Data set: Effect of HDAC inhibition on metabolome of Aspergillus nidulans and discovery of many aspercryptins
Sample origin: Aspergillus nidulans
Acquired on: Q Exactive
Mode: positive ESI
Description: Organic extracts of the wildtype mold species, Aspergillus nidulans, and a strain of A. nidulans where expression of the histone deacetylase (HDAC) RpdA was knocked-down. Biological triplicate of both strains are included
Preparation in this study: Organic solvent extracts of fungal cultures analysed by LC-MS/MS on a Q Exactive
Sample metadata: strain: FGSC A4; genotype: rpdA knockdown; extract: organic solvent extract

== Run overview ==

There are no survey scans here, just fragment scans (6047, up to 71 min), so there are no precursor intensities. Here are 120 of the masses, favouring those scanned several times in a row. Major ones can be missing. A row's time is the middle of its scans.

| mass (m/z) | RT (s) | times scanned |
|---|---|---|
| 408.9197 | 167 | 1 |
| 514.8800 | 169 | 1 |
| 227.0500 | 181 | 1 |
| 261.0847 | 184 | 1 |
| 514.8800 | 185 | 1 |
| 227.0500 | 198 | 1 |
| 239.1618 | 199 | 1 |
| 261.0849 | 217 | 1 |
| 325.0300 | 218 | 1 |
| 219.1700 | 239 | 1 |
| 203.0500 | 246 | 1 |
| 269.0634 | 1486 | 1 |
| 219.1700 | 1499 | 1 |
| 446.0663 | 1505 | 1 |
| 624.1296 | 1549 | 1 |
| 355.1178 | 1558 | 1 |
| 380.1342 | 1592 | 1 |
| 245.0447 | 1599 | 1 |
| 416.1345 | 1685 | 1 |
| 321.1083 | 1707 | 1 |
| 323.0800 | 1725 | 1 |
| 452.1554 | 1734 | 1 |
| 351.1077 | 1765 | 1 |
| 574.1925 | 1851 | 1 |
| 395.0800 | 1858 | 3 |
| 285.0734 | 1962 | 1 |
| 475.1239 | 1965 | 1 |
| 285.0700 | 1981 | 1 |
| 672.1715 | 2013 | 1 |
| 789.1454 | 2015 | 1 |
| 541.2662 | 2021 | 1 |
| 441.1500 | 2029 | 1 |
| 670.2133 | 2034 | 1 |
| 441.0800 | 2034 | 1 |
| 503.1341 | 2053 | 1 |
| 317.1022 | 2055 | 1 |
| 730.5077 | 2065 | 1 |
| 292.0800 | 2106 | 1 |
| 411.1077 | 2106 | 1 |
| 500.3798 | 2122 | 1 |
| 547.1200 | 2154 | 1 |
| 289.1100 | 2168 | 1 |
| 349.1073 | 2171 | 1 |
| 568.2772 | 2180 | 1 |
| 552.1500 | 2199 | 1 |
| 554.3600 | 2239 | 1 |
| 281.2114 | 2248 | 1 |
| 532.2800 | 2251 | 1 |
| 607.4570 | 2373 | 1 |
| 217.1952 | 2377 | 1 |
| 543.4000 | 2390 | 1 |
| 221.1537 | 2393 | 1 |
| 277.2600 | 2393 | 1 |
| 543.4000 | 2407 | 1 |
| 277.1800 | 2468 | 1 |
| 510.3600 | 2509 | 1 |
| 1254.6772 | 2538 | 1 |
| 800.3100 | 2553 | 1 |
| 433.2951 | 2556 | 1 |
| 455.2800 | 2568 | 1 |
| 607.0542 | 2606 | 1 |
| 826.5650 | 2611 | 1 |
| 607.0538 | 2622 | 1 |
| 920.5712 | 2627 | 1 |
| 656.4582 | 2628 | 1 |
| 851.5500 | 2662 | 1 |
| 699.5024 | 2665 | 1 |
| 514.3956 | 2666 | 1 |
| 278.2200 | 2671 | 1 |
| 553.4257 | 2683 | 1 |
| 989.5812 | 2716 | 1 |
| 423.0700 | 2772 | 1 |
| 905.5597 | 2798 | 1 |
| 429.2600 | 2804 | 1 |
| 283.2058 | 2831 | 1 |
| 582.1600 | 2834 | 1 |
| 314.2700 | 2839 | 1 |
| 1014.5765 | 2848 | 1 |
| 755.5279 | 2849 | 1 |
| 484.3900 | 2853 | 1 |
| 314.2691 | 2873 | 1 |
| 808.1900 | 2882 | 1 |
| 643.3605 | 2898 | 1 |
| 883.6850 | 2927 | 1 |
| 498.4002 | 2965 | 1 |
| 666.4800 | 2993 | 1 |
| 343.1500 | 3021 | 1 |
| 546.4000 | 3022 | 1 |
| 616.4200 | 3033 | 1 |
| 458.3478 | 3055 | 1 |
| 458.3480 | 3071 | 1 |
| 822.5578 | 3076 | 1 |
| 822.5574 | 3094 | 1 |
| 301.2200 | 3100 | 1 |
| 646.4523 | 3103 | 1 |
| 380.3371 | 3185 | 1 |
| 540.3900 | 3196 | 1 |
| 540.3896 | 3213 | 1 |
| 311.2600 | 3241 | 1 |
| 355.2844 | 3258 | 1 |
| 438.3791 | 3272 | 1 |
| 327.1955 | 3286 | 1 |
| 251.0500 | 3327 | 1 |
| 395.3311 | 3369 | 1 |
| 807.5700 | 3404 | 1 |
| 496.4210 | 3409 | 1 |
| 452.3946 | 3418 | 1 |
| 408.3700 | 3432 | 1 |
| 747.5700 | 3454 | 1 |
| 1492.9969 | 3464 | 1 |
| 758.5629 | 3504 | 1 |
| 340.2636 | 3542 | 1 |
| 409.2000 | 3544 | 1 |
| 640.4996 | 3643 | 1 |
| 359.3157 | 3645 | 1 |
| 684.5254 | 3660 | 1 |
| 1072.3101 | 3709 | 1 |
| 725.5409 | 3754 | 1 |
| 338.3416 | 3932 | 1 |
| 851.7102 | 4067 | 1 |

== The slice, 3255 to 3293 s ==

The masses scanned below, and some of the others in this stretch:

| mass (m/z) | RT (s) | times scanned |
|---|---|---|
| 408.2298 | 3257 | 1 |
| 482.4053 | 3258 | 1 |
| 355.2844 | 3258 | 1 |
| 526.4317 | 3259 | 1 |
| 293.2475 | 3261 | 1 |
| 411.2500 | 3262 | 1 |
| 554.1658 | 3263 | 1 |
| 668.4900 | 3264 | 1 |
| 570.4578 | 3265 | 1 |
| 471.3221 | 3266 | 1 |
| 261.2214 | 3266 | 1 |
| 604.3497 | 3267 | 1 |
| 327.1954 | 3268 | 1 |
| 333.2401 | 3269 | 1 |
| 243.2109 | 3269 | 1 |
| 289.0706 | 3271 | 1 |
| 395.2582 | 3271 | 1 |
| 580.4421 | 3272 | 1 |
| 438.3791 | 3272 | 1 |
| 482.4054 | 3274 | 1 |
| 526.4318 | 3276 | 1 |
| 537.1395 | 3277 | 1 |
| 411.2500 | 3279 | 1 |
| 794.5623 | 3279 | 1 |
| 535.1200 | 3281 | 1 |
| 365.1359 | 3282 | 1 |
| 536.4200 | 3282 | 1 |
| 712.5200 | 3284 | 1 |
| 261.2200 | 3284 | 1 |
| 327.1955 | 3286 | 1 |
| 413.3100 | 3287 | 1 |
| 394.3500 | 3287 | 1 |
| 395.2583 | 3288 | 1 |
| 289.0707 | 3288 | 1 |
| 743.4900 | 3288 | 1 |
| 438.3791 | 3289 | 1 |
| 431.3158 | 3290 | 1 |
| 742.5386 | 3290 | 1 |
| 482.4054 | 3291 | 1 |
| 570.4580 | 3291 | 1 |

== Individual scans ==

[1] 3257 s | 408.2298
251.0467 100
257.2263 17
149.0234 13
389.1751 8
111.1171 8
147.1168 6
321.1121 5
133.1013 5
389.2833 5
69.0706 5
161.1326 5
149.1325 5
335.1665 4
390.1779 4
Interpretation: Fragments with one fitting formula: 149.0234 C8H5O3+, 147.1168 C11H15+, 133.1013 C10H13+, 111.1171 C8H15+, 69.0706 C5H9+.

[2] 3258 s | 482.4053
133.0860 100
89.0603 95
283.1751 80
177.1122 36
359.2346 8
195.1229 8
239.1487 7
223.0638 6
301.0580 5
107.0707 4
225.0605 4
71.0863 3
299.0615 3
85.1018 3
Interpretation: C25H56NO7+; most likely C25H52O7 as [M+NH4]+. No structure assigned. Likely class: Organooxygen compounds.
Assigned peaks: 283.1751 = C12H27O7+; 195.1229 = C8H19O5+; 107.0707 = C4H11O3+
Ranked candidates for C25H52O7 [M+NH4]+: CCCCCCCCCCCCCOCCOCCOCCOCCOCCOCCO (28%); CCCCCCCCCCCC(C)OCCOCCOCCOCCOCCOCCO (in silico) (6%); not listed (66%)

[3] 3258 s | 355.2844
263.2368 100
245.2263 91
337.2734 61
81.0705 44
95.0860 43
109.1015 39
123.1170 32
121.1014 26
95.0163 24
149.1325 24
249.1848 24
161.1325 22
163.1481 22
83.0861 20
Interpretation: Composition C21H39O4+; not identified further.
Assigned peaks: 245.2263 = C18H29+; 163.1481 = C12H19+; 161.1325 = C12H17+; 149.1325 = C11H17+; 123.1170 = C9H15+; 121.1014 = C9H13+; 109.1015 = C8H13+; 95.0860 = C7H11+; 83.0861 = C6H11+; 81.0705 = C6H9+

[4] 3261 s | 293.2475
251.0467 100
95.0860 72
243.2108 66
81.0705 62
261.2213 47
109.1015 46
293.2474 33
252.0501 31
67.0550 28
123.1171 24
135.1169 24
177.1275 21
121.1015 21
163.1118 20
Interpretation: Composition C19H33O2+; not identified further.
Assigned peaks: 293.2474 = precursor; 261.2213 = C18H29O+ (CH4O lost); 243.2108 = C18H27+; 177.1275 = C12H17O+; 163.1118 = C11H15O+; 135.1169 = C10H15+; 123.1171 = C9H15+; 121.1015 = C9H13+; 109.1015 = C8H13+; 95.0860 = C7H11+; 81.0705 = C6H9+; 67.0550 = C5H7+

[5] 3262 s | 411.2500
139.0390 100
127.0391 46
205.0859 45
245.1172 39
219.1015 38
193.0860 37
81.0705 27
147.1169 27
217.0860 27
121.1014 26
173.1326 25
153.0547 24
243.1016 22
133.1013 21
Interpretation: Reads as metal adduct ion.

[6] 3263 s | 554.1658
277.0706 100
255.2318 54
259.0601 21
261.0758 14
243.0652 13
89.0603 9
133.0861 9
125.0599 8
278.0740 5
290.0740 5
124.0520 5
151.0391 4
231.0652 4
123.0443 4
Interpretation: Tentative composition C28H28NO11+. Another ion of the same compound would help confirm this.
Assigned peaks: 277.0706 = C14H13O6+; 261.0758 = C14H13O5+; 259.0601 = C14H11O5+; 243.0652 = C14H11O4+; 231.0652 = C13H11O4+; 151.0391 = C8H7O3+; 133.0861 = C6H13O3+; 125.0599 = C7H9O2+; 123.0443 = C7H7O2+; 89.0603 = C4H9O2+

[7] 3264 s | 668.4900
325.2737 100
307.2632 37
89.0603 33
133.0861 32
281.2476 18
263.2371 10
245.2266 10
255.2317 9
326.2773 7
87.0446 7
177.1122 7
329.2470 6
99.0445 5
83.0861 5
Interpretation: Fragments with one fitting formula: 133.0861 C6H13O3+, 99.0445 C5H7O2+, 89.0603 C4H9O2+, 87.0446 C4H7O2+, 83.0861 C6H11+.

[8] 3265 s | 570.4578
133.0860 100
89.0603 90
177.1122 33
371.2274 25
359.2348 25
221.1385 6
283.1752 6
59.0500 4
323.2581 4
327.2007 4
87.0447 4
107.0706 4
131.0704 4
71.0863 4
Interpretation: C29H64NO9+; most likely C29H60O9 as [M+NH4]+. No structure assigned.
Assigned peaks: 283.1752 = C12H27O7+; 221.1385 = C10H21O5+; 177.1122 = C8H17O4+; 133.0860 = C6H13O3+; 107.0706 = C4H11O3+; 89.0603 = C4H9O2+; 87.0447 = C4H7O2+; 59.0500 = C3H7O+
Ranked candidates for C29H60O9 [M+NH4]+: CCCCCCCCCCCC(C)OCCOCCOCCOCCOCCOCCOCCOCCO (26%); CCCCCCCCCCCCCOCCOCCOCCOCCOCCOCCOCCOCCO (14%); CCCCCCCCCCC(CC)OCCOCCOCCOCCOCCOCCOCCOCCO (in silico) (4%); CCCCCCC(CCCCCC)OCCOCCOCCOCCOCCOCCOCCOCCO (in silico) (3%); not listed (53%)

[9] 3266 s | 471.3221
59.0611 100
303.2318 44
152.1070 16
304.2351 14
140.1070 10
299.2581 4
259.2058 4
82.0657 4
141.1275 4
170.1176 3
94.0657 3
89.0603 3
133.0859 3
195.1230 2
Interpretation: Tentative composition C28H43N2O4+.
Assigned peaks: 299.2581 = C18H35O3+; 152.1070 = C9H14NO+; 140.1070 = C8H14NO+; 59.0611 = C2H7N2+

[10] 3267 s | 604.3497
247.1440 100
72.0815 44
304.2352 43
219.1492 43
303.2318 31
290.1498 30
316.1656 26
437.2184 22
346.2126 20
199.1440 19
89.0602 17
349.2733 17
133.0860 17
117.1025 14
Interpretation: [M+H]+ of C34H45N5O5; a weak lead is Nidulanin A, C=CC(C)(C)Nc1ccccc1C(=O)CC1NC(=O)C(C(C)C)NC(=O)C(C(C)C)NC(=O)C(Cc2ccccc2)NC1=O or something close to it.
Assigned peaks: 437.2184 = C24H29N4O4+; 349.2733 = C20H35N3O2+•; 346.2126 = C19H28N3O3+; 316.1656 = C17H22N3O3+; 304.2352 = C13H30N5O3+; 247.1440 = C14H19N2O2+; 219.1492 = C13H19N2O+; 199.1440 = C10H19N2O2+; 117.1025 = C5H13N2O+; 72.0815 = C4H10N+
Ranked candidates for C34H45N5O5 [M+H]+: Nidulanin A, C=CC(C)(C)Nc1ccccc1C(=O)CC1NC(=O)C(C(C)C)NC(=O)C(C(C)C)NC(=O)C(Cc2ccccc2)NC1=O (39%); C=CC(C)(C)Nc1ccccc1C(=O)CC1NC(=O)C(Cc2ccccc2)NC(=O)C(C(C)C)NC(=O)C(C(C)C)NC1=O (16%); not listed (45%)

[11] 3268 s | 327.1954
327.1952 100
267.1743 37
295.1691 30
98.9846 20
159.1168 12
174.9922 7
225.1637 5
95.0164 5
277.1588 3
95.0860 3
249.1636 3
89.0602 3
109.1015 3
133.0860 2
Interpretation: Composition C21H27O3+; not identified further.

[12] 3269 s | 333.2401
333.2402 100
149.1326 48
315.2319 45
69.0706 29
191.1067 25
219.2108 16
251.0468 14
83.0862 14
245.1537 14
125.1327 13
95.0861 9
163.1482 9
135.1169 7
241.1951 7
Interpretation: Fragments with one fitting formula: 163.1482 C12H19+, 149.1326 C11H17+, 135.1169 C10H15+, 125.1327 C9H17+, 95.0861 C7H11+, 83.0862 C6H11+, 69.0706 C5H9+.

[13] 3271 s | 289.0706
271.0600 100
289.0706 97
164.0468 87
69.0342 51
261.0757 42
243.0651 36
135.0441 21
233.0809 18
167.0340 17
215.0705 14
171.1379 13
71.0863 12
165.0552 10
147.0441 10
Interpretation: C15H13O6+; most likely C15H12O6 as [M+H]+. No structure assigned.
Assigned peaks: 289.0706 = precursor; 261.0757 = C14H13O5+ (CO lost); 243.0651 = C14H11O4+ (CH2O2 lost); 233.0809 = C13H13O4+ (C2O2 lost); 215.0705 = C13H11O3+ (C2H2O3 lost); 167.0340 = C8H7O4+; 165.0552 = C9H9O3+; 164.0468 = C9H8O3+•; 147.0441 = C9H7O2+; 135.0441 = C8H7O2+; 69.0342 = C4H5O+

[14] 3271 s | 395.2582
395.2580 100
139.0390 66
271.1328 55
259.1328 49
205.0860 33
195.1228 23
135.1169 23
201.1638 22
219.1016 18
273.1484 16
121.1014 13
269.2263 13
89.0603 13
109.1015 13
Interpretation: Tentative composition C26H35O3+.
Assigned peaks: 395.2580 = precursor; 271.1328 = C17H19O3+; 269.2263 = C20H29+; 259.1328 = C16H19O3+; 219.1016 = C13H15O3+; 205.0860 = C12H13O3+; 201.1638 = C15H21+; 139.0390 = C7H7O3+; 135.1169 = C10H15+; 121.1014 = C9H13+; 109.1015 = C8H13+

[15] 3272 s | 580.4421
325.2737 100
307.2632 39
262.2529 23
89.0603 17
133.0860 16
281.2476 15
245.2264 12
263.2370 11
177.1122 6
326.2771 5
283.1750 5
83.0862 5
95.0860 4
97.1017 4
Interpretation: Composition C30H62NO9+; not identified further.
Assigned peaks: 307.2632 = C20H35O2+; 283.1750 = C12H27O7+; 281.2476 = C18H33O2+; 263.2370 = C18H31O+; 262.2529 = C18H32N+; 245.2264 = C18H29+; 177.1122 = C8H17O4+; 133.0860 = C6H13O3+; 97.1017 = C7H13+; 95.0860 = C7H11+; 89.0603 = C4H9O2+; 83.0862 = C6H11+

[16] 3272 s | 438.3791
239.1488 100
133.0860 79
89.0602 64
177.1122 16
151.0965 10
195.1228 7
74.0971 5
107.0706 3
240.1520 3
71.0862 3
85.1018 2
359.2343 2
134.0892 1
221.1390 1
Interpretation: C23H52NO6+; most likely C23H48O6 as [M+NH4]+. No structure assigned.
Assigned peaks: 239.1488 = C10H23O6+; 195.1228 = C8H19O5+; 151.0965 = C6H15O4+
Ranked candidates for C23H48O6 [M+NH4]+: 2-[2-[2-[2-(2-tridecoxyethoxy)ethoxy]ethoxy]ethoxy]ethanol, CCCCCCCCCCCCCOCCOCCOCCOCCOCCO (20%); CCCCCCCCCCCC(C)OCCOCCOCCOCCOCCO (in silico) (11%); not listed (69%)

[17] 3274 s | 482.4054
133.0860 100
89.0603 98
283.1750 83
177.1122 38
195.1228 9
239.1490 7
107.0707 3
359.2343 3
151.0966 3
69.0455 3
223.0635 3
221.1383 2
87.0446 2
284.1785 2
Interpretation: C25H56NO7+; most likely C25H52O7 as [M+NH4]+. No structure assigned. Likely class: Organooxygen compounds.
Assigned peaks: 239.1490 = C10H23O6+; 195.1228 = C8H19O5+
Ranked candidates for C25H52O7 [M+NH4]+: CCCCCCCCCCCCCOCCOCCOCCOCCOCCOCCO (27%); CCCCCCCCCCCC(C)OCCOCCOCCOCCOCCOCCO (in silico) (8%); not listed (65%)

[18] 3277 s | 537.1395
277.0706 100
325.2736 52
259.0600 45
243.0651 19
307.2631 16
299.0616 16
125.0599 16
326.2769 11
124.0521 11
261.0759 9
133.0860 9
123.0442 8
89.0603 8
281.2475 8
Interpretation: C28H25O11+; most likely C28H24O11 as [M+H]+. No structure assigned. Likely class: Benzene and substituted derivatives.
Assigned peaks: 299.0616 = C9H15O11+; 277.0706 = C14H13O6+; 261.0759 = C14H13O5+; 259.0600 = C14H11O5+; 243.0651 = C14H11O4+; 133.0860 = C6H13O3+; 125.0599 = C7H9O2+; 124.0521 = C7H8O2+•; 123.0442 = C7H7O2+; 89.0603 = C4H9O2+

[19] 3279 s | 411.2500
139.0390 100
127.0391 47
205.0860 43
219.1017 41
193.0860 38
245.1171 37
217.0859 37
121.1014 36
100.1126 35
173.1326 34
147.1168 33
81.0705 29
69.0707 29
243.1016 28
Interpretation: Reads as metal adduct ion.

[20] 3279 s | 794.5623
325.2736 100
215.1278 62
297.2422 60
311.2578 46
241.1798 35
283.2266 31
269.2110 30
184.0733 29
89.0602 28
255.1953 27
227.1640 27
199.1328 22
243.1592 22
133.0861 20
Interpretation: Fragments with one fitting formula: 133.0861 C6H13O3+, 89.0602 C4H9O2+.

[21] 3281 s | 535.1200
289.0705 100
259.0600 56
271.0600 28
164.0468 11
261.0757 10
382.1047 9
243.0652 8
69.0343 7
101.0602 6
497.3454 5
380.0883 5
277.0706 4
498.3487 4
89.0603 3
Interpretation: Fragments with one fitting formula: 101.0602 C5H9O2+, 69.0343 C4H5O+. Formula candidates: C24H27N2O8S2+, score 0.23.

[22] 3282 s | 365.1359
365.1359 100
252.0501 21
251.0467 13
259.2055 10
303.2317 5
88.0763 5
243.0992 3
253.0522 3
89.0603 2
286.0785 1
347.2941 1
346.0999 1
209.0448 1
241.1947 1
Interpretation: Composition C20H22NaO5+; not identified further. Another ion of the same compound would help confirm this.

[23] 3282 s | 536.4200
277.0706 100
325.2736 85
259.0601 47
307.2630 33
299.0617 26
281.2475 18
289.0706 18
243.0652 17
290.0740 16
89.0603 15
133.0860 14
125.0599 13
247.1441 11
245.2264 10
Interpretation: Fragments with one fitting formula: 133.0860 C6H13O3+, 125.0599 C7H9O2+, 89.0603 C4H9O2+.

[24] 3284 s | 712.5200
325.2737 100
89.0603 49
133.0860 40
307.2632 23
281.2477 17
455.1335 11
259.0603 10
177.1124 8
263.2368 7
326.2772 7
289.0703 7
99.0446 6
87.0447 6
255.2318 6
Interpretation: C36H74NO12+; most likely C36H70O12 as [M+NH4]+. No structure assigned.
Assigned peaks: 325.2737 = C20H37O3+; 307.2632 = C20H35O2+; 281.2477 = C18H33O2+; 263.2368 = C18H31O+; 259.0603 = C14H11O5+; 255.2318 = C16H31O2+; 177.1124 = C8H17O4+; 133.0860 = C6H13O3+; 99.0446 = C5H7O2+; 89.0603 = C4H9O2+; 87.0447 = C4H7O2+

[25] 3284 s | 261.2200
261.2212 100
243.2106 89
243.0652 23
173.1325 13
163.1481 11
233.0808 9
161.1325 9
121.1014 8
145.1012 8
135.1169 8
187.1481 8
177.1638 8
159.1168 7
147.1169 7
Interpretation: Composition C18H29O+; not identified further.
Assigned peaks: 261.2212 = precursor; 243.2106 = C18H27+ (H2O lost); 187.1481 = C14H19+ (C4H10O lost); 177.1638 = C13H21+ (C5H8O lost); 173.1325 = C13H17+ (C5H12O lost); 163.1481 = C12H19+ (C6H10O lost); 161.1325 = C12H17+; 159.1168 = C12H15+; 147.1169 = C11H15+; 145.1012 = C11H13+; 135.1169 = C10H15+; 121.1014 = C9H13+

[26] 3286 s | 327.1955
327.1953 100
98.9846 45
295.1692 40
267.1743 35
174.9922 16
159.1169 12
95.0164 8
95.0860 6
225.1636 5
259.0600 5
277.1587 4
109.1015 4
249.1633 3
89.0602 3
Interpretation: Composition C21H27O3+; not identified further.
Assigned peaks: 327.1953 = precursor; 295.1692 = C20H23O2+ (CH4O lost); 277.1587 = C20H21O+; 267.1743 = C19H23O+ (C2H4O2 lost); 225.1636 = C17H21+; 159.1169 = C12H15+; 109.1015 = C8H13+; 95.0860 = C7H11+

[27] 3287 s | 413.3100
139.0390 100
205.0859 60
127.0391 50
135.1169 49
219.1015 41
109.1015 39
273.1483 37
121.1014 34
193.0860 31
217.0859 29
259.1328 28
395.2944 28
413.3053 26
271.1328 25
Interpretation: Fragments with one fitting formula: 139.0390 C7H7O3+, 135.1169 C10H15+, 127.0391 C6H7O3+, 121.1014 C9H13+, 109.1015 C8H13+.

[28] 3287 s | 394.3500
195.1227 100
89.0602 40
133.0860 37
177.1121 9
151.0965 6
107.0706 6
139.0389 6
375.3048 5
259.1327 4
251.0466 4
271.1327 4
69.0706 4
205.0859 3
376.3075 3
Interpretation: Fragments with one fitting formula: 133.0860 C6H13O3+, 107.0706 C4H11O3+, 89.0602 C4H9O2+.

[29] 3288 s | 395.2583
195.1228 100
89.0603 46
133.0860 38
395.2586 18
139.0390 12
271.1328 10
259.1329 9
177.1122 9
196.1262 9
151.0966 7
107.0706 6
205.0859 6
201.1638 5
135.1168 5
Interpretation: Composition C26H35O3+; not identified further. Another ion of the same compound would help confirm this.

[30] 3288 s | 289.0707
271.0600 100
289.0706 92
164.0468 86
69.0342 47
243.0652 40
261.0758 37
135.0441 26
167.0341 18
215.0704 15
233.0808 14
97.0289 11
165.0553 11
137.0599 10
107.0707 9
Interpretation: C15H13O6+; most likely C15H12O6 as [M+H]+. No structure assigned.
Assigned peaks: 289.0706 = precursor; 261.0758 = C14H13O5+ (CO lost); 243.0652 = C14H11O4+ (CH2O2 lost); 233.0808 = C13H13O4+ (C2O2 lost); 215.0704 = C13H11O3+ (C2H2O3 lost); 167.0341 = C8H7O4+; 165.0553 = C9H9O3+; 164.0468 = C9H8O3+•; 137.0599 = C8H9O2+; 135.0441 = C8H7O2+; 97.0289 = C5H5O2+; 69.0342 = C4H5O+

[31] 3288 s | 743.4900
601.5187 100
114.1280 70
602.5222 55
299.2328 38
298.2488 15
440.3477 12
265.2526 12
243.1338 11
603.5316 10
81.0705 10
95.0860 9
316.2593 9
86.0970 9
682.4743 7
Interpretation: Tentative composition C36H67N6O10+.
Assigned peaks: 440.3477 = C22H44N6O3+•; 265.2526 = C18H33O+; 243.1338 = C11H19N2O4+; 114.1280 = C7H16N+; 95.0860 = C7H11+; 86.0970 = C5H12N+; 81.0705 = C6H9+

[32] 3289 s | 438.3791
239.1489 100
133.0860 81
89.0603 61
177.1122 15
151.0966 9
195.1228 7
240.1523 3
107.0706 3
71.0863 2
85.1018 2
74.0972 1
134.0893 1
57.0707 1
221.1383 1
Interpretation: C23H52NO6+; most likely C23H48O6 as [M+NH4]+. No structure assigned.
Assigned peaks: 239.1489 = C10H23O6+; 195.1228 = C8H19O5+; 151.0966 = C6H15O4+
Ranked candidates for C23H48O6 [M+NH4]+: 2-[2-[2-[2-(2-tridecoxyethoxy)ethoxy]ethoxy]ethoxy]ethanol, CCCCCCCCCCCCCOCCOCCOCCOCCOCCO (20%); CCCCCCCCCCCC(C)OCCOCCOCCOCCOCCO (in silico) (11%); not listed (69%)

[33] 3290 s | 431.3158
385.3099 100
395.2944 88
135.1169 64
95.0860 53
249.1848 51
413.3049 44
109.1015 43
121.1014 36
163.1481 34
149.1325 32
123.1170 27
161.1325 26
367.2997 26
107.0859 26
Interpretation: Composition C27H43O4+; not identified further.
Assigned peaks: 395.2944 = C27H39O2+ (2 H2O lost); 367.2997 = C26H39O+ (CH2O2 + H2O lost); 249.1848 = C16H25O2+; 163.1481 = C12H19+; 161.1325 = C12H17+; 149.1325 = C11H17+; 135.1169 = C10H15+; 123.1170 = C9H15+; 121.1014 = C9H13+; 109.1015 = C8H13+; 107.0859 = C8H11+; 95.0860 = C7H11+

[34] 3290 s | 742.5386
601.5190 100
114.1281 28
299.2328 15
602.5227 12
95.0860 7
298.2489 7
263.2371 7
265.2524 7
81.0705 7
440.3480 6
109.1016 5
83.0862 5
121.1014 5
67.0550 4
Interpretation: Lipid: PE 36:3 (C41H76NO8P, [M+H]+).
Assigned peaks: 601.5190 = C39H69O4+; 263.2371 = C18H31O+; 121.1014 = C9H13+; 114.1281 = C7H16N+; 109.1016 = C8H13+; 95.0860 = C7H11+; 83.0862 = C6H11+; 81.0705 = C6H9+; 67.0550 = C5H7+

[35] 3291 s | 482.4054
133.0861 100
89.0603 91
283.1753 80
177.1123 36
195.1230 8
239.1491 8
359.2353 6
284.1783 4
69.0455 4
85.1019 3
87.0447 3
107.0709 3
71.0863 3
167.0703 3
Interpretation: C25H56NO7+; most likely C25H52O7 as [M+NH4]+. No structure assigned.
Assigned peaks: 283.1753 = C12H27O7+; 239.1491 = C10H23O6+; 195.1230 = C8H19O5+
Ranked candidates for C25H52O7 [M+NH4]+: CCCCCCCCCCCCCOCCOCCOCCOCCOCCOCCO (27%); CCCCCCCCCCCC(C)OCCOCCOCCOCCOCCOCCO (in silico) (8%); not listed (65%)

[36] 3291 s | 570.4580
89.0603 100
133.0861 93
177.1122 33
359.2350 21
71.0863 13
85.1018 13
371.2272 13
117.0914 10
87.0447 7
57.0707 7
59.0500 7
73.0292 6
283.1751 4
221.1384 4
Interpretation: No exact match. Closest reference: Polidocanol, CCCCCCCCCCCCOCCOCCOCCOCCOCCOCCOCCOCCOCCO ([M+NH4]+ 600.4681), shifted by -30.0106 (-CH2O). So [M+NH4]+ of C29H60O9. The link is tentative.
Assigned peaks: 283.1751 = C12H27O7+; 221.1384 = C10H21O5+; 177.1122 = C8H17O4+; 133.0861 = C6H13O3+; 117.0914 = C6H13O2+; 89.0603 = C4H9O2+; 87.0447 = C4H7O2+; 85.1018 = C6H13+; 71.0863 = C5H11+; 59.0500 = C3H7O+; 57.0707 = C4H9+

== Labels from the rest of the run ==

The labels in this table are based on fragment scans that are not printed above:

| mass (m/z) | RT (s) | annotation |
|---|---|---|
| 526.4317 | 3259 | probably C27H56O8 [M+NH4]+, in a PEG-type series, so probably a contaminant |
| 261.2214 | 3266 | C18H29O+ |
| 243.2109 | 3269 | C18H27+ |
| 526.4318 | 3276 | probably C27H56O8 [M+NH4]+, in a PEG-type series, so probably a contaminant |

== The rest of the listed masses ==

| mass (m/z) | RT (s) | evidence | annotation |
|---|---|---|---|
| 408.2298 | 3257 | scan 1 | unlabelled |
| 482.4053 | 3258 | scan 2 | probably C25H52O7 [M+NH4]+, in a PEG-type series, so probably a contaminant |
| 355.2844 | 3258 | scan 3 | C21H39O4+ |
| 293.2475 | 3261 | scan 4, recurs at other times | C19H33O2+ (perhaps background, or a peak's tail) |
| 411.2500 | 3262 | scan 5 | probably a metal adduct ion |
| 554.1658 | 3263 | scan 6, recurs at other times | tentatively C28H28NO11+ (perhaps background, or a peak's tail) |
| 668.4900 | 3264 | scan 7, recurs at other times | unlabelled (perhaps background, or a peak's tail) |
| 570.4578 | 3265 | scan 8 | probably C29H60O9 [M+NH4]+, in a PEG-type series, so probably a contaminant |
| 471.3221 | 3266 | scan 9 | tentatively C28H43N2O4+ |
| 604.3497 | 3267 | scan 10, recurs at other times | tentatively Nidulanin A or an isomer, C34H45N5O5 [M+H]+ (perhaps background, or a peak's tail) |
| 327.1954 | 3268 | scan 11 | probably C21H27O3+ |
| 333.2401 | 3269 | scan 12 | unlabelled |
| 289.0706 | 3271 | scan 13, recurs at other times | probably C15H12O6 [M+H]+ (perhaps background, or a peak's tail) |
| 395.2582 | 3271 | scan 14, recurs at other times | tentatively C26H35O3+ (perhaps background, or a peak's tail) |
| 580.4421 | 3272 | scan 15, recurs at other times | C30H62NO9+ (perhaps background, or a peak's tail) |
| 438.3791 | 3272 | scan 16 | probably C23H48O6 [M+NH4]+, in a PEG-type series, so probably a contaminant |
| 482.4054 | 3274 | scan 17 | probably C25H52O7 [M+NH4]+, in a PEG-type series, so probably a contaminant |
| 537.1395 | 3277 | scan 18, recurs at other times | probably C28H24O11 [M+H]+ (perhaps background, or a peak's tail) |
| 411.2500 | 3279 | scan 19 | probably a metal adduct ion |
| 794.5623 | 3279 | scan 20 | unlabelled |
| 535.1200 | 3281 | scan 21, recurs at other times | unlabelled (perhaps background, or a peak's tail) |
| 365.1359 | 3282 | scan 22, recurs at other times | probably C20H22NaO5+ (perhaps background, or a peak's tail) |
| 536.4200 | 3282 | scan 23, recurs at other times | unlabelled (perhaps background, or a peak's tail) |
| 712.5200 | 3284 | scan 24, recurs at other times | probably C36H70O12 [M+NH4]+ (perhaps background, or a peak's tail) |
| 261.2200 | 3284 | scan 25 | C18H29O+ |
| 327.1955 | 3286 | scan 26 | C21H27O3+ |
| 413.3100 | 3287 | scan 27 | unlabelled |
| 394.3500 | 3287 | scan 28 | unlabelled |
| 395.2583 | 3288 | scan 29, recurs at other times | probably C26H35O3+ (perhaps background, or a peak's tail) |
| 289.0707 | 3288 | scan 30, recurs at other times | probably C15H12O6 [M+H]+ (perhaps background, or a peak's tail) |
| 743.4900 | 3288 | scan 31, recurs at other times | tentatively C36H67N6O10+ (perhaps background, or a peak's tail) |
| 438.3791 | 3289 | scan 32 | probably C23H48O6 [M+NH4]+, in a PEG-type series, so probably a contaminant |
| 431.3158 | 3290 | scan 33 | C27H43O4+ |
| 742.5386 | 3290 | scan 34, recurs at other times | PE 36:3, C41H76NO8P [M+H]+ (perhaps background, or a peak's tail) |
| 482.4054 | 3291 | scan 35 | probably C25H52O7 [M+NH4]+, in a PEG-type series, so probably a contaminant |
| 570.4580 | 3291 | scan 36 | probably C29H60O9 [M+NH4]+, in a PEG-type series, so probably a contaminant |